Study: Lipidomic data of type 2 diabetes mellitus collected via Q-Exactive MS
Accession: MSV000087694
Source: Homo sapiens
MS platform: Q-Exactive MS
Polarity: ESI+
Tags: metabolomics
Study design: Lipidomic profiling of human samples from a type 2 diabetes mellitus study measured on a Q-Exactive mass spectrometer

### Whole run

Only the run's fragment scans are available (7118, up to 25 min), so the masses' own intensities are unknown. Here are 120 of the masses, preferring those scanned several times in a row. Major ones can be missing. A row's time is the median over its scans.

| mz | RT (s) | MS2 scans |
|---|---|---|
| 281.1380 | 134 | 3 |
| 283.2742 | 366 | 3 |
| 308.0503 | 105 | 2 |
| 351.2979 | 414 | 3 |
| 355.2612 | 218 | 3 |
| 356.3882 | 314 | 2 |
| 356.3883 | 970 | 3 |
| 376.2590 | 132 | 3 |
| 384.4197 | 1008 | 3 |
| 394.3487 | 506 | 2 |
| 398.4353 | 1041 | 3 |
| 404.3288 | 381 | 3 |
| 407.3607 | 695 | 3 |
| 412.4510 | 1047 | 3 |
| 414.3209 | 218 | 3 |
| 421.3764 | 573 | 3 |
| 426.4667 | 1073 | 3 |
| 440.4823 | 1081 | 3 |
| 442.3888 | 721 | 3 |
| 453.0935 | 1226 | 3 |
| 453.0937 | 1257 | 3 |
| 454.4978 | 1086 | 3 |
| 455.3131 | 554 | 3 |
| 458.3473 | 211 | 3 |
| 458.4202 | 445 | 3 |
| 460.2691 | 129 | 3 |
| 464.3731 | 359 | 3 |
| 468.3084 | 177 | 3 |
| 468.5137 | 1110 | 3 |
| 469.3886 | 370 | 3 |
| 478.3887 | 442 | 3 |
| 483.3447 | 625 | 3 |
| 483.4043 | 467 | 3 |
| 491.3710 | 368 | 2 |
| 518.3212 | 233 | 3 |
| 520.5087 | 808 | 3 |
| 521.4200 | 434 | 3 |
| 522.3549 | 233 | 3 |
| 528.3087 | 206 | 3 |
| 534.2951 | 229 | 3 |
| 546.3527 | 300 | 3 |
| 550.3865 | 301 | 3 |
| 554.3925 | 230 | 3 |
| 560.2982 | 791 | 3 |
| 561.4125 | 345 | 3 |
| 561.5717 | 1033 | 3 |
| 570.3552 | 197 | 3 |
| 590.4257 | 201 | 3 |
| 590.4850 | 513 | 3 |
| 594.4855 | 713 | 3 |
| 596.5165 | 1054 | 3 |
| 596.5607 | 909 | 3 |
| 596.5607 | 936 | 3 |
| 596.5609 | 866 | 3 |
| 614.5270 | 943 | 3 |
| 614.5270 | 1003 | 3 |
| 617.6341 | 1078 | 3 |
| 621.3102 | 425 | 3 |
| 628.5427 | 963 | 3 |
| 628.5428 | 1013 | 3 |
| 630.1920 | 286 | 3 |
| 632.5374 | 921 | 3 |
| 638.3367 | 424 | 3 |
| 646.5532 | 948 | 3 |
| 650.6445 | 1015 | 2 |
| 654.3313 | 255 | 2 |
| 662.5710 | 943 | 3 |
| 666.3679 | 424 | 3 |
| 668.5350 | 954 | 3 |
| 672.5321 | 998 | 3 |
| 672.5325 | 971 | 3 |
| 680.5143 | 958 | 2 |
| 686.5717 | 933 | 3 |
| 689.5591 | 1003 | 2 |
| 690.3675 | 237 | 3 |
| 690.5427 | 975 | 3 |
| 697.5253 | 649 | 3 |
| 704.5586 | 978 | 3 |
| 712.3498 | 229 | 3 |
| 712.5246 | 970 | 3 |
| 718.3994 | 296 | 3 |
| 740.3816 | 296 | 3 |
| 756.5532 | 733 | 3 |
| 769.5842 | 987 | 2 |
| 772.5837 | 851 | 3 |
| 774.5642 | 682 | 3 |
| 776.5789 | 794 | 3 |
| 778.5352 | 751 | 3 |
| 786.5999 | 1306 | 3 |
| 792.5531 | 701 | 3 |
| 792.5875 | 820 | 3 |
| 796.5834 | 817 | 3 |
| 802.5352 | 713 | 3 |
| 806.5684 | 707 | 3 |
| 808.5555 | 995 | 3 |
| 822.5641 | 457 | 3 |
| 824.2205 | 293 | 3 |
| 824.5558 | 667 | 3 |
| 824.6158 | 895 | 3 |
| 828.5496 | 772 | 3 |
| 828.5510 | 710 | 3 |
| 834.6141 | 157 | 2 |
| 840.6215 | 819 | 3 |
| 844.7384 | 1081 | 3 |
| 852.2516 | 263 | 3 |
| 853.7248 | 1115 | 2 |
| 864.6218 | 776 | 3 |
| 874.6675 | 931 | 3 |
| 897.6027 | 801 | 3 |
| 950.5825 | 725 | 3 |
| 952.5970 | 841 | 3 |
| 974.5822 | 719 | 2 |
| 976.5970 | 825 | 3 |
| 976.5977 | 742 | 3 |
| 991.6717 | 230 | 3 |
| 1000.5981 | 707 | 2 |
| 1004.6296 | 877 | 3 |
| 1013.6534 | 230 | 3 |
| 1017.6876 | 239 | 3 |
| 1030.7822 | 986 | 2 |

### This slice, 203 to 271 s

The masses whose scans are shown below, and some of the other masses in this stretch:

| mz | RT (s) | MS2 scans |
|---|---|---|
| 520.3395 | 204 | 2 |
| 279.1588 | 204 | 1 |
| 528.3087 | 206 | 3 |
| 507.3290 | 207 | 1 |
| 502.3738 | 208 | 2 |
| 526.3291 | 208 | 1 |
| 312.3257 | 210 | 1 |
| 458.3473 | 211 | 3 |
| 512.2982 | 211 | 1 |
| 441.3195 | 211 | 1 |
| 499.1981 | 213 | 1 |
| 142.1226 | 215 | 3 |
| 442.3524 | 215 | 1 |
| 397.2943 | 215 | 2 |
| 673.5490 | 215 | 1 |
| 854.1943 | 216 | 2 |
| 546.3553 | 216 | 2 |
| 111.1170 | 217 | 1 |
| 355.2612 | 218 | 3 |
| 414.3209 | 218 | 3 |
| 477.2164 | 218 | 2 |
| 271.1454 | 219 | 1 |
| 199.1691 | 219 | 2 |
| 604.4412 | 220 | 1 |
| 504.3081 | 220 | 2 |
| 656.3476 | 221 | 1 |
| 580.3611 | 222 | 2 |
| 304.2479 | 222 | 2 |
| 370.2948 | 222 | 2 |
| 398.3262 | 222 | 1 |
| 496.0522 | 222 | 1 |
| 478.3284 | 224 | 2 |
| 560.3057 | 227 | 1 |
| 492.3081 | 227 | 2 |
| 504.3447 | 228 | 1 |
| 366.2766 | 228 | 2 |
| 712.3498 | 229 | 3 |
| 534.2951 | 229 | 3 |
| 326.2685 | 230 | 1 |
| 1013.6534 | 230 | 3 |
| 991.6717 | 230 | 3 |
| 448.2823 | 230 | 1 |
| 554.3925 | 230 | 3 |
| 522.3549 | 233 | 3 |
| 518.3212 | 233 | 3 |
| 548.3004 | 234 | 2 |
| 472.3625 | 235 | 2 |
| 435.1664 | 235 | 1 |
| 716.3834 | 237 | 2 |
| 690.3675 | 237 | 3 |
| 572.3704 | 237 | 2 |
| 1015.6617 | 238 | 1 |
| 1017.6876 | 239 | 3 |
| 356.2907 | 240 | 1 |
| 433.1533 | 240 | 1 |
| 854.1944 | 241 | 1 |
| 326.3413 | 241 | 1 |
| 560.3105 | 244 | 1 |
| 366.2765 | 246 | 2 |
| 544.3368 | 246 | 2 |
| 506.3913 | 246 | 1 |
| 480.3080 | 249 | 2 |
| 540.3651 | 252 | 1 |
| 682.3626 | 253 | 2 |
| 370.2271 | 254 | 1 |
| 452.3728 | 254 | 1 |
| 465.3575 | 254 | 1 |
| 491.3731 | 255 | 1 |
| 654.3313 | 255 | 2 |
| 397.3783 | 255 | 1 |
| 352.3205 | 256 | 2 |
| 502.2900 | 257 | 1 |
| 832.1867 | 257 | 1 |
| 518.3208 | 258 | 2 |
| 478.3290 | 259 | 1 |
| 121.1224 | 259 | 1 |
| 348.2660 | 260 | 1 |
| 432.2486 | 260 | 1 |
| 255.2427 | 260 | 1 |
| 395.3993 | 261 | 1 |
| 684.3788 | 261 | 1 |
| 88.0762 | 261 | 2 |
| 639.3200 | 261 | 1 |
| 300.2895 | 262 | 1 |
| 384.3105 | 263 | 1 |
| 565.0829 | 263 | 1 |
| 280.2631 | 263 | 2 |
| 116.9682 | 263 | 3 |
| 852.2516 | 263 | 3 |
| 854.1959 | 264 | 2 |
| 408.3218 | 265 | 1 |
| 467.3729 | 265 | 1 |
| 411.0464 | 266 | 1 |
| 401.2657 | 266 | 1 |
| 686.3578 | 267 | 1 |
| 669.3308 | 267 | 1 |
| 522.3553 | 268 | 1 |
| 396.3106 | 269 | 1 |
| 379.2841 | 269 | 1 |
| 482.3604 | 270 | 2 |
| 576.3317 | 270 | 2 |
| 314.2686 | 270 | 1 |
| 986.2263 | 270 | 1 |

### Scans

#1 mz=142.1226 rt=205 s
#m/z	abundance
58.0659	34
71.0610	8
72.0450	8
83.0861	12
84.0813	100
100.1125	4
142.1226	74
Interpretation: Likely formula C8H15NO ([M+H]+, ion C8H16NO+). Confidence 0.72.
Fragment ions: 142.1226 = C8H16NO+ (precursor); 100.1125 = C6H14N+ (loss of C2H2O); 84.0813 = C5H10N+ (loss of C3H6O); 83.0861 = C6H11+ (loss of C2H5NO); 72.0450 = C3H6NO+ (loss of C5H10); 58.0659 = C3H8N+ (loss of C5H8O)

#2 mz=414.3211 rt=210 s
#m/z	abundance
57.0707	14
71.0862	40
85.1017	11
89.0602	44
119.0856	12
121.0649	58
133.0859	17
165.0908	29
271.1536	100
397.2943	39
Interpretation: Ion formula C23H44NO5+; adduct and structure open. Confidence 1.00.
Fragment ions: 165.0908 = C10H13O2+; 121.0649 = C8H9O+; 119.0856 = C9H11+; 85.1017 = C6H13+; 71.0862 = C5H11+; 57.0707 = C4H9+

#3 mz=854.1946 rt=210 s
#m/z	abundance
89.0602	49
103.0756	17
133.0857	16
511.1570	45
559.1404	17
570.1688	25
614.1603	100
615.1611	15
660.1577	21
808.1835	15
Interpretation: Small ions: 103.0756 C5H11O2+, 89.0602 C4H9O2+.

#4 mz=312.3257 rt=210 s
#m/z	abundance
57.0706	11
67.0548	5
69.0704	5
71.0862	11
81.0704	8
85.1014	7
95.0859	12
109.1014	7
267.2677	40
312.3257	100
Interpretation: Likely formula C20H41NO ([M+H]+, ion C20H42NO+). Confidence 0.88.
Fragment ions: 312.3257 = C20H42NO+ (precursor); 109.1014 = C8H13+; 95.0859 = C7H11+; 85.1014 = C6H13+; 81.0704 = C6H9+; 71.0862 = C5H11+; 69.0704 = C5H9+; 67.0548 = C5H7+; 57.0706 = C4H9+

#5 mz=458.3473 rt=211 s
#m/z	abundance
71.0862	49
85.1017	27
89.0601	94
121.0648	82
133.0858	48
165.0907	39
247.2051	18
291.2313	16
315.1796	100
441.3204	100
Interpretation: Ion formula C25H48NO6+; adduct and structure open. Confidence 1.00. Likely class: Benzene and substituted derivatives.
Fragment ions: 165.0907 = C10H13O2+; 121.0648 = C8H9O+; 85.1017 = C6H13+; 71.0862 = C5H11+

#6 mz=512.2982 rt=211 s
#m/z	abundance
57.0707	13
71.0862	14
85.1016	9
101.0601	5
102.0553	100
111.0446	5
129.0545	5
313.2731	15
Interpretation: Small ions: 129.0545 C6H9O3+, 111.0446 C6H7O2+, 102.0553 C4H8NO2+, 85.1016 C6H13+, 71.0862 C5H11+.

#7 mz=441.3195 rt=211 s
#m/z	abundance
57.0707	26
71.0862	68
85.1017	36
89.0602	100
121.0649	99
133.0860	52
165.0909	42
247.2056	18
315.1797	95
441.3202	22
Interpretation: Tentatively CCCCCCC(C)(C)c1ccc(OCCOCCOCCOCCOCCO)cc1 or a related isomer (C25H44O6, [M+H]+). Confidence 0.51.
Structure candidates for C25H44O6 [M+H]+, most likely first: CCCCCCC(C)(C)c1ccc(OCCOCCOCCOCCOCCO)cc1: 19%; CCCCCCCCCc1ccc(OCCOCCOCCOCCOCCO)cc1: 13%; none of these: 68%
Fragment ions: 441.3202 = C25H45O6+ (precursor); 247.2056 = C17H27O+; 165.0909 = C10H13O2+; 121.0649 = C8H9O+; 85.1017 = C6H13+; 71.0862 = C5H11+; 57.0707 = C4H9+

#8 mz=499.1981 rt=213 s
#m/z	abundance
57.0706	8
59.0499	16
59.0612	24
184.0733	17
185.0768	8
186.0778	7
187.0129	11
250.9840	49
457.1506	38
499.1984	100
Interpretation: Unknown.

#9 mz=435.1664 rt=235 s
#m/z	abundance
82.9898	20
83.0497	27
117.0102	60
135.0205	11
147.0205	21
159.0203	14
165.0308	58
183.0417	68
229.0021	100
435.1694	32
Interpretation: Small ions: 83.0497 C5H7O+.

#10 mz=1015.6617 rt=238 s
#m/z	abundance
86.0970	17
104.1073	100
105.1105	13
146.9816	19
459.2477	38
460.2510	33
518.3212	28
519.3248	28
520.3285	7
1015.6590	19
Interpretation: Best ion formula, uncertain: C48H100N2NaO14P2+. The selected precursor is its M+2 isotope peak. Confidence 0.55.

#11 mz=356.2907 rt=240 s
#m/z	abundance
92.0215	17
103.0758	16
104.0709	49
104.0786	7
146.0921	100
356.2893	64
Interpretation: Small ions: 104.0709 C4H10NO2+, 103.0758 C5H11O2+.

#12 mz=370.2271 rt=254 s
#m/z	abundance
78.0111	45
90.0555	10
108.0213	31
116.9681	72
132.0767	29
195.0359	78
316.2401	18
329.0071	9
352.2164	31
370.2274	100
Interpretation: Small ions: 90.0555 C3H8NO2+.

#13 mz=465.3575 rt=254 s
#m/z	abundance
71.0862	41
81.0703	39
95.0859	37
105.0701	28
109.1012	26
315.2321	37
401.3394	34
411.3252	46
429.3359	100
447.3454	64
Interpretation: Ion formula C28H49O5+; adduct and structure open. Confidence 0.92.
Fragment ions: 109.1012 = C8H13+; 105.0701 = C8H9+; 95.0859 = C7H11+; 81.0703 = C6H9+; 71.0862 = C5H11+

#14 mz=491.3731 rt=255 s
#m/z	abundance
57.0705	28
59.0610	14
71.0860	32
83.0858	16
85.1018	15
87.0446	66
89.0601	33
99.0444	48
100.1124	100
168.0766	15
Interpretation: Best ion formula, uncertain: C30H51O5+. Confidence 0.69.
Fragment ions: 99.0444 = C5H7O2+; 87.0446 = C4H7O2+; 85.1018 = C6H13+; 83.0858 = C6H11+; 71.0860 = C5H11+; 57.0705 = C4H9+

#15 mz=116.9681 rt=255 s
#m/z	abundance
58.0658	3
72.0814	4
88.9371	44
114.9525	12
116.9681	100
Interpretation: Reads as inorganic or metal-containing ion. Confidence 0.80.

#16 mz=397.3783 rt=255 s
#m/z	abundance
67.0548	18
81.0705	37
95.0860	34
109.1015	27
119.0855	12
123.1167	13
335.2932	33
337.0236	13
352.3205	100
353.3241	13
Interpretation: Best ion formula, uncertain: C24H49N2O2+. Another ion of the same compound would help confirm this.

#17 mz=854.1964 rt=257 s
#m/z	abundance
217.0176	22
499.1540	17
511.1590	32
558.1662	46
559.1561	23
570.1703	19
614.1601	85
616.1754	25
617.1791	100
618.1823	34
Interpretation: No confident match or formula.

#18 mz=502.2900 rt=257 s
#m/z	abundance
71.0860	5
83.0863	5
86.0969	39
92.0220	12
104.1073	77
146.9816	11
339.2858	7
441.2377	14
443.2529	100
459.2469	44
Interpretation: Ion formula C23H46NNaO7P+; adduct and structure open.

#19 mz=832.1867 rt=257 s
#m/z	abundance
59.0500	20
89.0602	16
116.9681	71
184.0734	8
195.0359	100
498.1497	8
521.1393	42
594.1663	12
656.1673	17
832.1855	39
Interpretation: Small ions: 89.0602 C4H9O2+.

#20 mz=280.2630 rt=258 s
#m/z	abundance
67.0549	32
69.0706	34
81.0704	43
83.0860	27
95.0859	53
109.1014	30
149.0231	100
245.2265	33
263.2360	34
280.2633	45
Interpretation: Ion formula C18H34NO+; adduct and structure open. Confidence 0.96.
Fragment ions: 280.2633 = C18H34NO+ (precursor); 245.2265 = C18H29+ (loss of H2O + NH3); 109.1014 = C8H13+; 95.0859 = C7H11+; 83.0860 = C6H11+; 81.0704 = C6H9+; 69.0706 = C5H9+; 67.0549 = C5H7+

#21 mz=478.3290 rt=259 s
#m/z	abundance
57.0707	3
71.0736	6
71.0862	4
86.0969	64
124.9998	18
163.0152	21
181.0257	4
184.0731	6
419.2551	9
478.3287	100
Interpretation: Likely the lipid LPC 16:0 (C24H50NO7P, [M+H-H2O]+). Confidence 0.82.
Fragment ions: 478.3287 = C24H49NO6P+ (precursor); 184.0731 = C5H15NO4P+; 181.0257 = C5H10O5P+; 163.0152 = C5H8O4P+; 124.9998 = C2H6O4P+; 86.0969 = C5H12N+; 71.0862 = C5H11+; 57.0707 = C4H9+

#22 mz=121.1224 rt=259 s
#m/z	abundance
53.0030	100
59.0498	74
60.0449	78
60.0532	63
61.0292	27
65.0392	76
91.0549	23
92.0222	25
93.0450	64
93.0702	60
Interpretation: Not annotated.

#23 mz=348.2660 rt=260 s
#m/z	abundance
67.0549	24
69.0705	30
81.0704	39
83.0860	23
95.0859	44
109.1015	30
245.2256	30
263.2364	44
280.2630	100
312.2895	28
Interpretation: Precursor loses HCl to 312.2895. Small ions: 109.1015 C8H13+, 95.0859 C7H11+, 83.0860 C6H11+, 81.0704 C6H9+, 69.0705 C5H9+, 67.0549 C5H7+.

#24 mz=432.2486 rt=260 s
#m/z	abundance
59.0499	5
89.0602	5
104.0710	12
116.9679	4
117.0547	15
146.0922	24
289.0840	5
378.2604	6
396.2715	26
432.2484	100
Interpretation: Small ions: 117.0547 C5H9O3+, 104.0710 C4H10NO2+, 89.0602 C4H9O2+.

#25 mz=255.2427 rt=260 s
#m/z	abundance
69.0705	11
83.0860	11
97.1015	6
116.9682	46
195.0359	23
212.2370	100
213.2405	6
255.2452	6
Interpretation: Precursor loses HNCO to 212.2370. Small ions: 97.1015 C7H13+, 83.0860 C6H11+, 69.0705 C5H9+.

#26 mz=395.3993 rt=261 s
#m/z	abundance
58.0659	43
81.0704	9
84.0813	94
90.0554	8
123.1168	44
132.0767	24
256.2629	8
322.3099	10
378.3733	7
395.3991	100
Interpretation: [M+H]+ of C25H50N2O; probably N-(2,2,6,6-tetramethylpiperidin-4-yl)hexadecanamide, CCCCCCCCCCCCCCCC(=O)NC1CC(C)(C)NC(C)(C)C1 or a near isomer. Confidence 0.70.
Fragment ions: 395.3991 = C25H51N2O+ (precursor); 378.3733 = C25H48NO+ (loss of NH3); 123.1168 = C9H15+; 84.0813 = C5H10N+; 81.0704 = C6H9+; 58.0659 = C3H8N+

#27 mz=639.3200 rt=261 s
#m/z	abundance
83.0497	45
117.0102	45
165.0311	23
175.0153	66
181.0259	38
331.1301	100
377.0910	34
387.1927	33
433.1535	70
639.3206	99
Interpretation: Small ions: 83.0497 C5H7O+.

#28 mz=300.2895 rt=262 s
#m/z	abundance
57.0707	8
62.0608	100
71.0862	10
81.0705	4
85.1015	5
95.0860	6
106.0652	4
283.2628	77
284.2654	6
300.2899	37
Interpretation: Tentatively Palmitoylethanolamide, CCCCCCCCCCCCCCCC(=O)NCCO or a related isomer (C18H37NO2, [M+H]+). Confidence 0.54. Likely class: Organonitrogen compounds.
Fragment ions: 300.2899 = C18H38NO2+ (precursor); 95.0860 = C7H11+; 85.1015 = C6H13+; 81.0705 = C6H9+; 71.0862 = C5H11+; 62.0608 = C2H8NO+; 57.0707 = C4H9+

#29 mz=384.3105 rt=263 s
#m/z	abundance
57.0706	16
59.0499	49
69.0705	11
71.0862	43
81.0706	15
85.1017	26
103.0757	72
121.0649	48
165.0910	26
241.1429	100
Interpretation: Likely formula C22H38O4 ([M+NH4]+, ion C22H42NO4+). Confidence 0.98.
Structure candidates for C22H38O4 [M+NH4]+, most likely first: CCCCCCC(C)(C)c1ccc(OCCOCCOCCOC)cc1 (in silico): 13%; none of these: 87%
Fragment ions: 165.0910 = C10H13O2+; 121.0649 = C8H9O+; 103.0757 = C5H11O2+; 85.1017 = C6H13+; 81.0706 = C6H9+; 71.0862 = C5H11+; 69.0705 = C5H9+; 59.0499 = C3H7O+; 57.0706 = C4H9+

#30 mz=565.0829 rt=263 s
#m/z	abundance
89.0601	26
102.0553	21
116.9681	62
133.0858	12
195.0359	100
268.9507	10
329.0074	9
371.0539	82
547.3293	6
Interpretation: Small ions: 133.0858 C6H13O3+, 102.0553 C4H8NO2+, 89.0601 C4H9O2+.

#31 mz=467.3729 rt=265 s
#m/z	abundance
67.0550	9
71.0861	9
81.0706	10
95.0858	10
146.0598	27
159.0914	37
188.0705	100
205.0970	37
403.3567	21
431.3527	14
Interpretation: Best ion formula, uncertain: C28H51O5+. This scan alone may not settle the call. Much of the strong signal is not assigned to this ion.

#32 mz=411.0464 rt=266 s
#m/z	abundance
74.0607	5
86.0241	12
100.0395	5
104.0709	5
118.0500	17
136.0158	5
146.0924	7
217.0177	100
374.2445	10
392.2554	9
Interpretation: Small ions: 146.0924 C5H12N3O2+, 118.0500 C4H8NO3+, 104.0709 C4H10NO2+, 100.0395 C4H6NO2+, 86.0241 C3H4NO2+, 74.0607 C3H8NO+. Ranked ion formulas (unconfirmed): C11H17N4O9P2+, score 0.41.

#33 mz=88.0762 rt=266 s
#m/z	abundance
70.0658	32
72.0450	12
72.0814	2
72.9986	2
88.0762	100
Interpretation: Likely formula C4H9NO ([M+H]+, ion C4H10NO+). Confidence 0.83.
Fragment ions: 88.0762 = C4H10NO+ (precursor); 72.0450 = C3H6NO+ (loss of CH4); 70.0658 = C4H8N+ (loss of H2O)

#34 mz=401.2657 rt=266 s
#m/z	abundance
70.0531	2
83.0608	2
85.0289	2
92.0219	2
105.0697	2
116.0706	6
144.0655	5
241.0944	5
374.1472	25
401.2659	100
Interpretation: Ion formula C23H38NaO4+; adduct and structure open. Another ion of the same compound would help confirm this.

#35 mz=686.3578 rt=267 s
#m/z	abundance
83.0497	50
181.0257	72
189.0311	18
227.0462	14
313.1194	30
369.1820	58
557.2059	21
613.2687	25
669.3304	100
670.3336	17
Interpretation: Likely formula C34H54O9P2 ([M+NH4]+, ion C34H58NO9P2+).

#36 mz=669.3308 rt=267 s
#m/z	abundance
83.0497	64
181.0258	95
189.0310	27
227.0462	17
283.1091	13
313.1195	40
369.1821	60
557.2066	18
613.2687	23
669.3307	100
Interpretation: Appears at about the same time as scan 35, and together they fit one molecule, C34H54O9P2, as [M+NH4]+ there and [M+H]+ here. That would make the ion C34H55O9P2+.
Structure candidates for C34H54O9P2 [M+H]+, most likely first: COP(=O)(OCC1(CO)COP(=O)(Oc2ccc(C(C)(C)C)cc2C(C)(C)C)OC1)Oc1ccc(C(C)(C)C)cc1C(C)(C)C (in silico): 19%; none of these: 81%
Fragment ions: 669.3307 = C34H55O9P2+ (precursor); 613.2687 = C30H47O9P2+ (loss of C4H8); 557.2066 = C26H39O9P2+; 189.0310 = C7H10O4P+; 181.0258 = C5H10O5P+; 83.0497 = C5H7O+

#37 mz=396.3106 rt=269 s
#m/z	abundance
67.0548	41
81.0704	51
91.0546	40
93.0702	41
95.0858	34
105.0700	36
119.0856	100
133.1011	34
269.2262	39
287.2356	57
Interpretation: Likely the lipid MG 20:4 (C23H38O4, [M+NH4]+). Confidence 0.80.
Fragment ions: 269.2262 = C20H29+; 133.1011 = C10H13+; 119.0856 = C9H11+; 105.0700 = C8H9+; 95.0858 = C7H11+; 93.0702 = C7H9+; 91.0546 = C7H7+; 81.0704 = C6H9+; 67.0548 = C5H7+

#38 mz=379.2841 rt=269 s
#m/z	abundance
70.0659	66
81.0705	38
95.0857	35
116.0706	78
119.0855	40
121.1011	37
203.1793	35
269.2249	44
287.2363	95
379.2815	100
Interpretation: Comes out with scan 37, and the two masses fit one molecule, C23H38O4, as [M+NH4]+ there and [M+H]+ here. From this scan alone: Small ions: 121.1011 C9H13+, 119.0855 C9H11+, 116.0706 C5H10NO2+, 95.0857 C7H11+, 81.0705 C6H9+.

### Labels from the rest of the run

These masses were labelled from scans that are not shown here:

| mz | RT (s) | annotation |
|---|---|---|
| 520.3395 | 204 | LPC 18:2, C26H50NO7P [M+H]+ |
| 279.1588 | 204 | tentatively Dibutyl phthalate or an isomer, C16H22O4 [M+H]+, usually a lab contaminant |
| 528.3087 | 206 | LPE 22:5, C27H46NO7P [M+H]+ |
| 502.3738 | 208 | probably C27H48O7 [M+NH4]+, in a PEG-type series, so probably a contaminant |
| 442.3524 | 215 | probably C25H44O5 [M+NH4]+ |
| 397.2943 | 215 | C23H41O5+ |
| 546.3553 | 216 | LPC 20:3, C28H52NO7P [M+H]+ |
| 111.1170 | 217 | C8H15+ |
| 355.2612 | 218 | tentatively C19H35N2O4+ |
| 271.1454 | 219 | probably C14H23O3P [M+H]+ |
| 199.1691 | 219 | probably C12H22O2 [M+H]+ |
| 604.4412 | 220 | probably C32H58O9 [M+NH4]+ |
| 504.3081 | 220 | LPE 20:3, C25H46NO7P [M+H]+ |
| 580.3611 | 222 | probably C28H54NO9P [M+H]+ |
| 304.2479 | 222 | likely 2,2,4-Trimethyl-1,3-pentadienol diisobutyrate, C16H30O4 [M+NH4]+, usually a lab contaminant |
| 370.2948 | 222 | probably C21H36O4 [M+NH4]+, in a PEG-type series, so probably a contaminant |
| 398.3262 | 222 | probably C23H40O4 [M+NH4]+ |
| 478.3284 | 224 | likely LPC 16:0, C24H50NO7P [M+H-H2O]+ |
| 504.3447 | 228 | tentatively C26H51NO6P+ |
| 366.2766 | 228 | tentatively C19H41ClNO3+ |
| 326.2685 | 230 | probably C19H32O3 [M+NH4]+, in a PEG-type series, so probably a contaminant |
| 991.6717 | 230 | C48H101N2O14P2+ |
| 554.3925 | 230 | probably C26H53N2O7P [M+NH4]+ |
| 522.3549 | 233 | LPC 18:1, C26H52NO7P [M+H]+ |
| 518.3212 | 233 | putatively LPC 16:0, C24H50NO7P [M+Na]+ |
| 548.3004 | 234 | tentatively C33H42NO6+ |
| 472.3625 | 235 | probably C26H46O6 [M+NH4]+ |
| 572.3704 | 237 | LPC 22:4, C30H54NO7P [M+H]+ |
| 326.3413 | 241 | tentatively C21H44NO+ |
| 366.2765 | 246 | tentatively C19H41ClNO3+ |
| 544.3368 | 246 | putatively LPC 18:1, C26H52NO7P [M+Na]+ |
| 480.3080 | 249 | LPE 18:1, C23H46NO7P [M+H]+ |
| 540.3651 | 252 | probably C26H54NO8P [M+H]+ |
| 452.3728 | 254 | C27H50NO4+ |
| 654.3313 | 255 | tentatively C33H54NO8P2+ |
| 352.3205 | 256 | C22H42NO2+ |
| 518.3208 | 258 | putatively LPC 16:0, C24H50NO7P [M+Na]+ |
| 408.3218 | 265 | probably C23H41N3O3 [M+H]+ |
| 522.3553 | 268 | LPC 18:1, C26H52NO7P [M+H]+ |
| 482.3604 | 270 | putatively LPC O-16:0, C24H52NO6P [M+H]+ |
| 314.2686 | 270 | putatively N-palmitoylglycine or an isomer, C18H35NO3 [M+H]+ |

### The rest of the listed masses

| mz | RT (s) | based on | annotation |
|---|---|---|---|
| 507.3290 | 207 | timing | probably [M+Na]+ of the molecule that gives 502.3738 (C27H48O7), in a PEG-type series, so probably a contaminant |
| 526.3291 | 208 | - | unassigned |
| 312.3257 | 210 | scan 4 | probably C20H41NO [M+H]+ |
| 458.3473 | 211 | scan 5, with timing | probably [M+NH4]+ of the molecule that gives 441.3195 (tentatively CCCCCCC(C)(C)c1ccc(OCCOCCOCCOCCOCCO)cc1 or an isomer), usually a lab contaminant |
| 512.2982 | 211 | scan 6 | unassigned |
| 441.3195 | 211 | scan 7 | tentatively CCCCCCC(C)(C)c1ccc(OCCOCCOCCOCCOCCO)cc1 or an isomer, C25H44O6 [M+H]+, usually a lab contaminant |
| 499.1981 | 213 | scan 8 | unassigned |
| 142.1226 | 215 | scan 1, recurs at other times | probably C8H15NO [M+H]+ (perhaps background, or a peak's tail) |
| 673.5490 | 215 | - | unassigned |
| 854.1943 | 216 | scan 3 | unassigned |
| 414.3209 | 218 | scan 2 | C23H44NO5+, in a PEG-type series, so probably a contaminant |
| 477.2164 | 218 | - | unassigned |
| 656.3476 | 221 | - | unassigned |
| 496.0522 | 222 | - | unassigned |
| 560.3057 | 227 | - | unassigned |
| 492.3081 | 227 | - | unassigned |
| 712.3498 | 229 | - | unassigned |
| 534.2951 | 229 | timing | probably [M+K]+ of the molecule that gives 518.3212 (putatively LPC 16:0) |
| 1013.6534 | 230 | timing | probably [2M+Na]+ of the molecule that gives 518.3212 (putatively LPC 16:0) |
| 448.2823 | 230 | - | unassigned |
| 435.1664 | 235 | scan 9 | unassigned |
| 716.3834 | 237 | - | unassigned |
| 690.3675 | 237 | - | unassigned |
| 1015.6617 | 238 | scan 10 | perhaps an isotope peak of C48H100N2NaO14P2+ |
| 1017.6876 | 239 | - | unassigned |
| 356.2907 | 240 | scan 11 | unassigned |
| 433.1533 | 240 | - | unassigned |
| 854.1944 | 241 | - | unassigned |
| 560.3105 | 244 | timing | probably [M+K]+ of the molecule that gives 544.3368 (putatively LPC 18:1) |
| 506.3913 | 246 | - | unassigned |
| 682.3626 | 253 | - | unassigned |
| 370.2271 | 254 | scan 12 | unassigned |
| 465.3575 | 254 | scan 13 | C28H49O5+ |
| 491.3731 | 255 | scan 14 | tentatively C30H51O5+ |
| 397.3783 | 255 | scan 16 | tentatively C24H49N2O2+ |
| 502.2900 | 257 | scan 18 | probably C23H46NNaO7P+ |
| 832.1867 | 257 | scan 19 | unassigned |
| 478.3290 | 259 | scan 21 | likely LPC 16:0, C24H50NO7P [M+H-H2O]+ |
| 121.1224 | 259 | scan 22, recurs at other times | unassigned (perhaps background, or a peak's tail) |
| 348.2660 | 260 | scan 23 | unassigned |
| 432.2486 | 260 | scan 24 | unassigned |
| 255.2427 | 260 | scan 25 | unassigned |
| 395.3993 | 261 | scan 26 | likely N-(2,2,6,6-tetramethylpiperidin-4-yl)hexadecanamide or an isomer, C25H50N2O [M+H]+, usually a lab contaminant |
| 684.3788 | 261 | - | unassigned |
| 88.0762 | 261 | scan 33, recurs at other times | probably C4H9NO [M+H]+ (perhaps background, or a peak's tail) |
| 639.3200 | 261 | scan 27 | unassigned |
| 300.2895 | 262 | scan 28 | tentatively Palmitoylethanolamide or an isomer, C18H37NO2 [M+H]+ |
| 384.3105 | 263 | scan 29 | probably C22H38O4 [M+NH4]+ |
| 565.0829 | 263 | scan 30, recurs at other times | unassigned (perhaps background, or a peak's tail) |
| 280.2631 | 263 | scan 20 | C18H34NO+ |
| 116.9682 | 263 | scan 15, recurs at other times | probably an inorganic or metal-containing ion (perhaps background, or a peak's tail) |
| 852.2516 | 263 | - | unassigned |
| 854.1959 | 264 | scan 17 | unassigned |
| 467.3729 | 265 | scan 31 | tentatively C28H51O5+ (the spectrum may be mixed) |
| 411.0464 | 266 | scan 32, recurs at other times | unassigned (perhaps background, or a peak's tail) |
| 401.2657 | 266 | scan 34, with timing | probably [M+Na]+ of the molecule that gives 396.3106 (likely MG 20:4) |
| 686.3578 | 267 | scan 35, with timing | probably [M+NH4]+ of the molecule that gives 669.3308 (C34H54O9P2) |
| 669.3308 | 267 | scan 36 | probably C34H54O9P2 [M+H]+ |
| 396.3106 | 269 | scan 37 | likely MG 20:4, C23H38O4 [M+NH4]+ |
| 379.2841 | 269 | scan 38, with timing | probably [M+H]+ of the molecule that gives 396.3106 (likely MG 20:4) |
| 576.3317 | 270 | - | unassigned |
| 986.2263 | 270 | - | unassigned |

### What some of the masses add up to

- At 208 s, 2 masses probably come from one molecule, C27H48O7, in a PEG-type series, so probably a contaminant: 502.3738 [M+NH4]+ and 507.3290 [M+Na]+.
- At 211 s, 2 masses probably come from one molecule, tentatively CCCCCCC(C)(C)c1ccc(OCCOCCOCCOCCOCCO)cc1 or an isomer (C25H44O6), usually a lab contaminant: 441.3195 [M+H]+ and 458.3473 [M+NH4]+.
- At 233 s, 3 masses probably come from one molecule, putatively LPC 16:0 (C24H50NO7P): 518.3212 [M+Na]+, 534.2951 [M+K]+ and 1013.6534 [2M+Na]+.
- At 246 s, 2 masses probably come from one molecule, putatively LPC 18:1 (C26H52NO7P): 544.3368 [M+Na]+ and 560.3105 [M+K]+.
- At 267 s, 2 masses probably come from one molecule, C34H54O9P2: 669.3308 [M+H]+ and 686.3578 [M+NH4]+.
- At 269 s, 3 masses probably come from one molecule, likely MG 20:4 (C23H38O4): 396.3106 [M+NH4]+, 379.2841 [M+H]+ and 401.2657 [M+Na]+.